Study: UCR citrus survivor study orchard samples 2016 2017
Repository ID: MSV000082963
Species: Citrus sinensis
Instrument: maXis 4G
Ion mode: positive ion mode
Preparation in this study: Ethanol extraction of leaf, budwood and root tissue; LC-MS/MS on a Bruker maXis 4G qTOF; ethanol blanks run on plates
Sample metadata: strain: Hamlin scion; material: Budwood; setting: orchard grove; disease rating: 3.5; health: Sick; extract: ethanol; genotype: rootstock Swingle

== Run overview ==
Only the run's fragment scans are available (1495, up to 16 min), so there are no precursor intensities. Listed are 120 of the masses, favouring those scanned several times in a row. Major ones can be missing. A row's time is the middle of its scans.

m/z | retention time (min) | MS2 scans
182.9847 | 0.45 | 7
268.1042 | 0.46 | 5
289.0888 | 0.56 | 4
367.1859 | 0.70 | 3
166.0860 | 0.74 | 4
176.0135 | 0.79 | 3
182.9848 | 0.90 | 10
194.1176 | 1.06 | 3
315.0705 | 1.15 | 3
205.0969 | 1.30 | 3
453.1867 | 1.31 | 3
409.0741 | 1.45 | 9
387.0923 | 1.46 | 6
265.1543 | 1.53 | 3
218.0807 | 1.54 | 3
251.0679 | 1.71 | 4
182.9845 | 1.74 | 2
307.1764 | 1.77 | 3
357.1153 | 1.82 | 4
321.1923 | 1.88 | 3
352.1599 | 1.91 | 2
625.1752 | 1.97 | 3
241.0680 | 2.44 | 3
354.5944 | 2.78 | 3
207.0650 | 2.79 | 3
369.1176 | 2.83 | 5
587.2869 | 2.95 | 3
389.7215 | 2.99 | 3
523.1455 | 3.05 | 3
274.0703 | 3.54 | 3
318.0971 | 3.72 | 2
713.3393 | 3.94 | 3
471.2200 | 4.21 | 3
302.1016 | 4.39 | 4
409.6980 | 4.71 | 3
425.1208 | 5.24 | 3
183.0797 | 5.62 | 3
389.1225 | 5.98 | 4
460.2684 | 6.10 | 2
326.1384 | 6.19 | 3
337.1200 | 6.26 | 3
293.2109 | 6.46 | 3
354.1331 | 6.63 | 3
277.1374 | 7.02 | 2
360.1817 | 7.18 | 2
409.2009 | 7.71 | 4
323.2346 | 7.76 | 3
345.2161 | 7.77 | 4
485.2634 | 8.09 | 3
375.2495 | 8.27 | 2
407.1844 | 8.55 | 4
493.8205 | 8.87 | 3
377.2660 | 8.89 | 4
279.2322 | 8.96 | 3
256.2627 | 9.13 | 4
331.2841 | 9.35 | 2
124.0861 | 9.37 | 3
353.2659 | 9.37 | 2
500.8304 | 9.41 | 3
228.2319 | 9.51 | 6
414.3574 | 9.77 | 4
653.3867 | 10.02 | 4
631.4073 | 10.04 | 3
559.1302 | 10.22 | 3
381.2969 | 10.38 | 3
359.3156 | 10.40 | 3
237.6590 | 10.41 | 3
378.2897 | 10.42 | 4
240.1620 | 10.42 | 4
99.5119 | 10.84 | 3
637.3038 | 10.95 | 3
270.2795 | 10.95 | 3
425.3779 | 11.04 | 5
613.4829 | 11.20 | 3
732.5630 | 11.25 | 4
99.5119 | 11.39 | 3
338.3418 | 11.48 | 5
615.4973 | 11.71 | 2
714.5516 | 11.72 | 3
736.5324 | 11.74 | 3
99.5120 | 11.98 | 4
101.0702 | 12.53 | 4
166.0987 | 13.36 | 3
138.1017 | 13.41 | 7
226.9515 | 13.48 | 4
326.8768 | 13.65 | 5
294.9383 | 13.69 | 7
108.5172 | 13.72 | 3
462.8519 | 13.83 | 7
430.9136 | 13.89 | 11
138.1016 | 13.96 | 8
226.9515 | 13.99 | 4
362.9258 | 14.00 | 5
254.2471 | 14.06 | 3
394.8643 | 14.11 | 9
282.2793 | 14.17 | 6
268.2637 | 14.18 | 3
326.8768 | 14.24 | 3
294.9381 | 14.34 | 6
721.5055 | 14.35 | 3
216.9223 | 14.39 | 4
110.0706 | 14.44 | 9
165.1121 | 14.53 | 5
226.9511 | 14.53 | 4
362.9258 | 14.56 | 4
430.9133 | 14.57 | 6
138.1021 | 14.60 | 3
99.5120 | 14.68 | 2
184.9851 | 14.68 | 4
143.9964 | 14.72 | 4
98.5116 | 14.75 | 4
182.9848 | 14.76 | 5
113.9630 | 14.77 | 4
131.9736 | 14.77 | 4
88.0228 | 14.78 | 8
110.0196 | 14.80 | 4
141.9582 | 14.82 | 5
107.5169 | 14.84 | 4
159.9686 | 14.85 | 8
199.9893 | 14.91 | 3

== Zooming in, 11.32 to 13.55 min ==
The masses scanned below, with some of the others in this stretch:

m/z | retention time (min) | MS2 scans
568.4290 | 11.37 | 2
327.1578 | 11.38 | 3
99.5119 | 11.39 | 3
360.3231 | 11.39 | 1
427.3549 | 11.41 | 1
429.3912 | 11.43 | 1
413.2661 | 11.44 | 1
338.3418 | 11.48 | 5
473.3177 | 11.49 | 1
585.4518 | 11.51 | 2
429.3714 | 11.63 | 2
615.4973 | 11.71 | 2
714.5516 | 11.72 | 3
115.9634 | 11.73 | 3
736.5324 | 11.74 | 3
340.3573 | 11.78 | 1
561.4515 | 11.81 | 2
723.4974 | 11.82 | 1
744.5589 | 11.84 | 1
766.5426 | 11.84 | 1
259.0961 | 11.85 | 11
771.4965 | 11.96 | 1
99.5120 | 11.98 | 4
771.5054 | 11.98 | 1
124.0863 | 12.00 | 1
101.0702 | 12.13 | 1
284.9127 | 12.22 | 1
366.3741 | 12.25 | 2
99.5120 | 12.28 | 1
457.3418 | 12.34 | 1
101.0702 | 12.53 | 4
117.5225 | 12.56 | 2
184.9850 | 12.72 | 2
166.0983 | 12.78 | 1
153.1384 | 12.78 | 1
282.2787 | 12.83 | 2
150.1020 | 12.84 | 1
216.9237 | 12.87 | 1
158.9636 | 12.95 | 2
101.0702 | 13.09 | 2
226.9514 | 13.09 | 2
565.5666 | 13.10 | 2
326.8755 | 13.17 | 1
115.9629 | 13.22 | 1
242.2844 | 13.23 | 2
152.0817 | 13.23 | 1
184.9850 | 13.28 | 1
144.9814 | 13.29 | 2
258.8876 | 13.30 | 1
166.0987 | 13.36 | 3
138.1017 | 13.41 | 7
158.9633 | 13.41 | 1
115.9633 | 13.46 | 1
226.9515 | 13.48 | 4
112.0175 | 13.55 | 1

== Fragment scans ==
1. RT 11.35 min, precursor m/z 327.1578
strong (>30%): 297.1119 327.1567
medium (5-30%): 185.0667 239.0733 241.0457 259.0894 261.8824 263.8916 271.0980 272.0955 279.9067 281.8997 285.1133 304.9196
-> Ion formula probably C20H23O4+.

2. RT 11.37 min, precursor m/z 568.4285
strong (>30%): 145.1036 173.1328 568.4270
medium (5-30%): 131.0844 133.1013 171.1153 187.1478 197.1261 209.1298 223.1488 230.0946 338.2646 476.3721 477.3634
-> Neutral losses: C3H9NO2 to 477.3634. Low-mass fragments fit 173.1328 C13H17+, 133.1013 C10H13+.

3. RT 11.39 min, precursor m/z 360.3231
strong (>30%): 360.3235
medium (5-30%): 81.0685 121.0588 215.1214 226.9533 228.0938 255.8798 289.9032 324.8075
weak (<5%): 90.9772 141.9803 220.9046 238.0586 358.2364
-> The ion is C22H43NNaO+. This ion alone may not settle the call.

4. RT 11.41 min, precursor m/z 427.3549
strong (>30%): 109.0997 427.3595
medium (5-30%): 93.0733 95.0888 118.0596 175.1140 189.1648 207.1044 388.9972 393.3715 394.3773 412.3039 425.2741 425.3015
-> The ion is C29H47O2+. A better scan would help confirm this.

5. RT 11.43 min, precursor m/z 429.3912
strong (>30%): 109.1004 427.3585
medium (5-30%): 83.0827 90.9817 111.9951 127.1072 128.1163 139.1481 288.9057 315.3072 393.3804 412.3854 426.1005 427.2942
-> Ion formula probably C26H53O4+. A better scan would help confirm this.

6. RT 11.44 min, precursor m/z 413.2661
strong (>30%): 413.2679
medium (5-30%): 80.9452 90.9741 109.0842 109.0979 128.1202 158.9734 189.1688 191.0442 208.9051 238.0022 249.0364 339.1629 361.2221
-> Ion formula probably C24H38NaO4+. A better scan would help confirm this.

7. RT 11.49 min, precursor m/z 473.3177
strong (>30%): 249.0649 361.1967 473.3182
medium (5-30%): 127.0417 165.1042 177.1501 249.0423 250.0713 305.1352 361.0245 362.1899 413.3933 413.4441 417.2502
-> The ion is C29H46O3P+. A better scan would help confirm this. Much of the strong signal is not assigned to this ion.

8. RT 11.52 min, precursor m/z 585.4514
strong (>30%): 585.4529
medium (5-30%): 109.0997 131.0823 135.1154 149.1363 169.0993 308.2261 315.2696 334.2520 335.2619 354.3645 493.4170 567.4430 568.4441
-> Ion formula probably C37H61O5+. A better scan would help confirm this.

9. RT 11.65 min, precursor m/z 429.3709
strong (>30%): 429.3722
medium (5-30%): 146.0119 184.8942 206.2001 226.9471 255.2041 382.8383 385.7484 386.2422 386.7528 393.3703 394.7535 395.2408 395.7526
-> Ion formula probably C29H49O2+. A better scan would help confirm this.

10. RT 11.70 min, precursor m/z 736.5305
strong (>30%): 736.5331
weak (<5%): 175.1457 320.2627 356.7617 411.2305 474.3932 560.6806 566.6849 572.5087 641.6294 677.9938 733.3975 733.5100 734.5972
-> Ion formula probably C40H75NNaO9+. A better scan would help confirm this.

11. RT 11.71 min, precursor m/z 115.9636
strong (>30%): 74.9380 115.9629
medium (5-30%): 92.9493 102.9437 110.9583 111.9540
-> Reads as inorganic or metal-containing ion. Estimated probability 0.80.

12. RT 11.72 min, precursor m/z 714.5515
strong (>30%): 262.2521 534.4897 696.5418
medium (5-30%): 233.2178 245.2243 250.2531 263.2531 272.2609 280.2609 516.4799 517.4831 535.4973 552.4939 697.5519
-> A weak lead: HexCer 34:2;O3, C40H75NO9, [M+H]+. Estimated probability 0.59.
Annotated peaks:
696.5418 C40H74NO8+
552.4939 C34H66NO4+
534.4897 C34H64NO3+
516.4799 C34H62NO2+
280.2609 C18H34NO+
262.2521 C18H32N+
250.2531 C17H32N+
245.2243 C18H29+

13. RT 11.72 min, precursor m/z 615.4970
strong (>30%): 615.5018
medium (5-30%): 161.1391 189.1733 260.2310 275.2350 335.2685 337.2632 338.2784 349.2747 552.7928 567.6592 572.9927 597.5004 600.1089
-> The ion is C39H67O5+. A better scan would help confirm this. Much of the strong signal is not assigned to this ion.

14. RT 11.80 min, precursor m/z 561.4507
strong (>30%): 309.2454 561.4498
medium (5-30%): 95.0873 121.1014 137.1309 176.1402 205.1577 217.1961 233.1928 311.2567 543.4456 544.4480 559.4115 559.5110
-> Ion formula probably C35H61O5+.

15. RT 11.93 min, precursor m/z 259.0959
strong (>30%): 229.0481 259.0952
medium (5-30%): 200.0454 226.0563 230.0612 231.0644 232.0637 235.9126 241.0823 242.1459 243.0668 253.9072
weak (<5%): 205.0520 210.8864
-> The ion is C15H15O4+. Estimated probability 0.99.
Candidates for C15H14O4 [M+H]+, with the chance of each:
5-Methoxyseselin, COc1cc2c(c3oc(=O)ccc13)C=CC(C)(C)O2 (0.09)
4-methoxy-8,8-dimethylpyrano[2,3-f]chromen-2-one, COc1cc(=O)oc2c3c(ccc12)OC(C)(C)C=C3 (0.06)
something else (0.85)
Annotated peaks:
259.0952 C15H15O4+ precursor
243.0668 C14H11O4+
231.0644 C13H11O4+
229.0481 C13H9O4+

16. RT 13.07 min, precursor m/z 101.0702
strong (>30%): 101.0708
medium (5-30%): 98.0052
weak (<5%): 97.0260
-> Ion formula probably C4H9N2O+. A better scan would help confirm this.

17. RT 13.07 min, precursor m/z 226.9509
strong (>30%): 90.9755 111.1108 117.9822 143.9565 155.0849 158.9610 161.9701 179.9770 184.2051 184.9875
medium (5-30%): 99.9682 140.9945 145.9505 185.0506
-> Reads as salt cluster ion. A better scan would help confirm this. Estimated probability 0.78.

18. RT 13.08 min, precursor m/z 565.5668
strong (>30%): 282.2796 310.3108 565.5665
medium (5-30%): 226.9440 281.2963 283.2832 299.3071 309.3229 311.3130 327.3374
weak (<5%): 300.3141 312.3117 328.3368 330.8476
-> Likely N-[2-(hexadecanoylamino)ethyl]octadecanamide, CCCCCCCCCCCCCCCCCC(=O)NCCNC(=O)CCCCCCCCCCCCCCC or a close isomer (C36H72N2O2, [M+H]+). Estimated probability 0.72.
Annotated peaks:
565.5665 C36H73N2O2+ precursor
327.3374 C20H43N2O+
310.3108 C20H40NO+
299.3071 C18H39N2O+
282.2796 C18H36NO+
281.2963 C18H37N2+

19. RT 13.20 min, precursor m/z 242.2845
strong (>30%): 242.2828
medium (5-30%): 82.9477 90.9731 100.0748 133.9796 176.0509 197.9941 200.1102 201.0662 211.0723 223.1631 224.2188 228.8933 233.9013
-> Ion formula probably C16H36N+.

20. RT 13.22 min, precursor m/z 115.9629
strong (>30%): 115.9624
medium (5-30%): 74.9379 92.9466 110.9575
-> Reads as inorganic or metal-containing ion. Estimated probability 0.80.

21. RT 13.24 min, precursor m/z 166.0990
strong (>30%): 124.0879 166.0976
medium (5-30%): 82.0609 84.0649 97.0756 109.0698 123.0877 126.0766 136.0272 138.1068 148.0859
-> Ion formula probably C8H12N3O+. A better scan would help confirm this.

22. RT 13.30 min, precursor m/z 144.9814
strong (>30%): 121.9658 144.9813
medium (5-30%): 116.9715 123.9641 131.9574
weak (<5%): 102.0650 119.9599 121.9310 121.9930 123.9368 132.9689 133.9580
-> Reads as inorganic or metal-containing ion. Estimated probability 0.80.

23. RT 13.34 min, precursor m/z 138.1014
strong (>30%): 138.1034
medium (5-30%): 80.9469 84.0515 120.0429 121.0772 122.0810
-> Ion formula probably C7H12N3+. A better scan would help confirm this.

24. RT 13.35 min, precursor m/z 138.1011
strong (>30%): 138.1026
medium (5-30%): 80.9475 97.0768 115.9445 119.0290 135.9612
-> Ion formula probably C7H12N3+. A better scan would help confirm this.

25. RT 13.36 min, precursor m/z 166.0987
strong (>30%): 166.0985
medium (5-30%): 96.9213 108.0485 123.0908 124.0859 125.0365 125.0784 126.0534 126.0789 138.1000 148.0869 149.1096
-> Ion formula probably C8H12N3O+. A better scan would help confirm this. Estimated probability 0.77.
Candidates for C8H11N3O [M+H]+, with the chance of each:
N-(2,5-dimethylpyrimidin-4-yl)acetamide, CC(=O)Nc1nc(C)ncc1C (in silico) (0.06)
CC(=O)Nc1cnc(C)nc1C (in silico) (0.03)
CC(=O)Nc1nc(C)cnc1C (in silico) (0.03)
something else (0.88)
Annotated peaks:
166.0985 C8H12N3O+ precursor
148.0869 C8H10N3+
124.0859 C6H10N3+
123.0908 C7H11N2+

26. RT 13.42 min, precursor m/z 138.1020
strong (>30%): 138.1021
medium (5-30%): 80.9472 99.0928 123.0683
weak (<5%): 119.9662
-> Ion formula probably C7H12N3+. A better scan would help confirm this.

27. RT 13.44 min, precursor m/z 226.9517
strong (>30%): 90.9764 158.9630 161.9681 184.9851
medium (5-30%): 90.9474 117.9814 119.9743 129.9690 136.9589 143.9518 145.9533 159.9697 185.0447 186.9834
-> Reads as salt cluster ion. Estimated probability 0.80.

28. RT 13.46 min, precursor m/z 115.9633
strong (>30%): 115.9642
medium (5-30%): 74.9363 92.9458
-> Reads as inorganic or metal-containing ion. A better scan would help confirm this. Estimated probability 0.77.

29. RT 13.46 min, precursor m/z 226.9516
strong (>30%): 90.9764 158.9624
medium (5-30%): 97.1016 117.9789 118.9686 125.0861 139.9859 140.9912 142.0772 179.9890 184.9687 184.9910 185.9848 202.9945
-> Reads as salt cluster ion. A better scan would help confirm this. Estimated probability 0.78.

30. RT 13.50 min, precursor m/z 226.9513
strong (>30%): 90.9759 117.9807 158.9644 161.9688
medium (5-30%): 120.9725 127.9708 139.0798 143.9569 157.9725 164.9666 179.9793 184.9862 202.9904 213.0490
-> Reads as salt cluster ion. Estimated probability 0.80.

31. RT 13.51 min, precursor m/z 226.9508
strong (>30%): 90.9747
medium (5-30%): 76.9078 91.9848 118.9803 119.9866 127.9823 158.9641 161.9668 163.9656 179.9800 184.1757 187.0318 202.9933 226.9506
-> Reads as salt cluster ion. A better scan would help confirm this. Estimated probability 0.78.

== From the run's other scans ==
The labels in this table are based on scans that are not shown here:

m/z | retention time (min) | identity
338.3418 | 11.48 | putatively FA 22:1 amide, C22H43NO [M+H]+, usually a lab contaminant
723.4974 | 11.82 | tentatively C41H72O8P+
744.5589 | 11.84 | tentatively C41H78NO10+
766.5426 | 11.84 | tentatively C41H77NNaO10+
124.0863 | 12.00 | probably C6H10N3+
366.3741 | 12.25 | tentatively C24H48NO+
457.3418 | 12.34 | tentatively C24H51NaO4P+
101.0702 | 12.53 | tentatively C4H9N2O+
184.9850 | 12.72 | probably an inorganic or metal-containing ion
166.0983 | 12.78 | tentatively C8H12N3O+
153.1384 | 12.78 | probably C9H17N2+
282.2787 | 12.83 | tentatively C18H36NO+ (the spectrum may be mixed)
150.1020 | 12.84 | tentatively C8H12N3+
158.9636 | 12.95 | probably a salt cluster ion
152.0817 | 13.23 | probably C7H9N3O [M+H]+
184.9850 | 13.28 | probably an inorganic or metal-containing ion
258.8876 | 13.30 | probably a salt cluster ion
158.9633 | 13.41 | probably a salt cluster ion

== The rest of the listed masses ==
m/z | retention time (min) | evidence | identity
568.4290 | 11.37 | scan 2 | unknown
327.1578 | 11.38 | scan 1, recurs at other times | tentatively C20H23O4+ (perhaps background, or a peak's tail)
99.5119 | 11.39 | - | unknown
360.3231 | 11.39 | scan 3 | probably C22H43NNaO+
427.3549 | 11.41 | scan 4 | probably C29H47O2+
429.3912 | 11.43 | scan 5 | tentatively C26H53O4+
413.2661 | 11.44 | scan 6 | tentatively C24H38NaO4+
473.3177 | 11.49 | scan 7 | probably C29H46O3P+ (the spectrum may be mixed)
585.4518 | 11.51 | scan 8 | tentatively C37H61O5+
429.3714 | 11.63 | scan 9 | tentatively C29H49O2+
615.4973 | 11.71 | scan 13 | probably C39H67O5+ (the spectrum may be mixed)
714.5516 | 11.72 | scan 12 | tentatively HexCer 34:2;O3, C40H75NO9 [M+H]+
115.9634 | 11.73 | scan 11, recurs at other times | probably an inorganic or metal-containing ion (perhaps background, or a peak's tail)
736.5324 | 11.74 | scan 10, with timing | probably [M+Na]+ of the molecule that gives 714.5516 (tentatively HexCer 34:2;O3)
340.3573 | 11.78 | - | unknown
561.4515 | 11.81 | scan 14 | tentatively C35H61O5+
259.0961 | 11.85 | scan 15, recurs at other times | C15H15O4+ (perhaps background, or a peak's tail)
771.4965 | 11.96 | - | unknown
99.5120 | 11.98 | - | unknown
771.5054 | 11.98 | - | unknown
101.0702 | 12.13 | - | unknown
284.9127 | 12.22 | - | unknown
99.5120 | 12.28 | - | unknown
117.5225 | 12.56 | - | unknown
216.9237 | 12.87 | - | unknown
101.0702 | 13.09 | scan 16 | tentatively C4H9N2O+
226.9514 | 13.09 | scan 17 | probably a salt cluster ion
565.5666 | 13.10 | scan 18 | likely N-[2-(hexadecanoylamino)ethyl]octadecanamide or an isomer, C36H72N2O2 [M+H]+, usually a lab contaminant
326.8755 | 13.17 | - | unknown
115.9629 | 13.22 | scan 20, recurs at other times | probably an inorganic or metal-containing ion (perhaps background, or a peak's tail)
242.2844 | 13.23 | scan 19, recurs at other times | tentatively C16H36N+ (perhaps background, or a peak's tail)
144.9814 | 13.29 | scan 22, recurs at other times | probably an inorganic or metal-containing ion (perhaps background, or a peak's tail)
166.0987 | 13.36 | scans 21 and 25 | tentatively C8H12N3O+
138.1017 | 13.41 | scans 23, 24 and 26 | tentatively C7H12N3+
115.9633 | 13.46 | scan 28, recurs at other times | probably an inorganic or metal-containing ion (perhaps background, or a peak's tail)
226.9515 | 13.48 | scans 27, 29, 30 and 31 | probably a salt cluster ion
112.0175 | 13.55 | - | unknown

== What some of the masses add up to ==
- At 11.72 min, 2 masses probably come from one molecule, tentatively HexCer 34:2;O3 (C40H75NO9): 714.5516 [M+H]+ and 736.5324 [M+Na]+.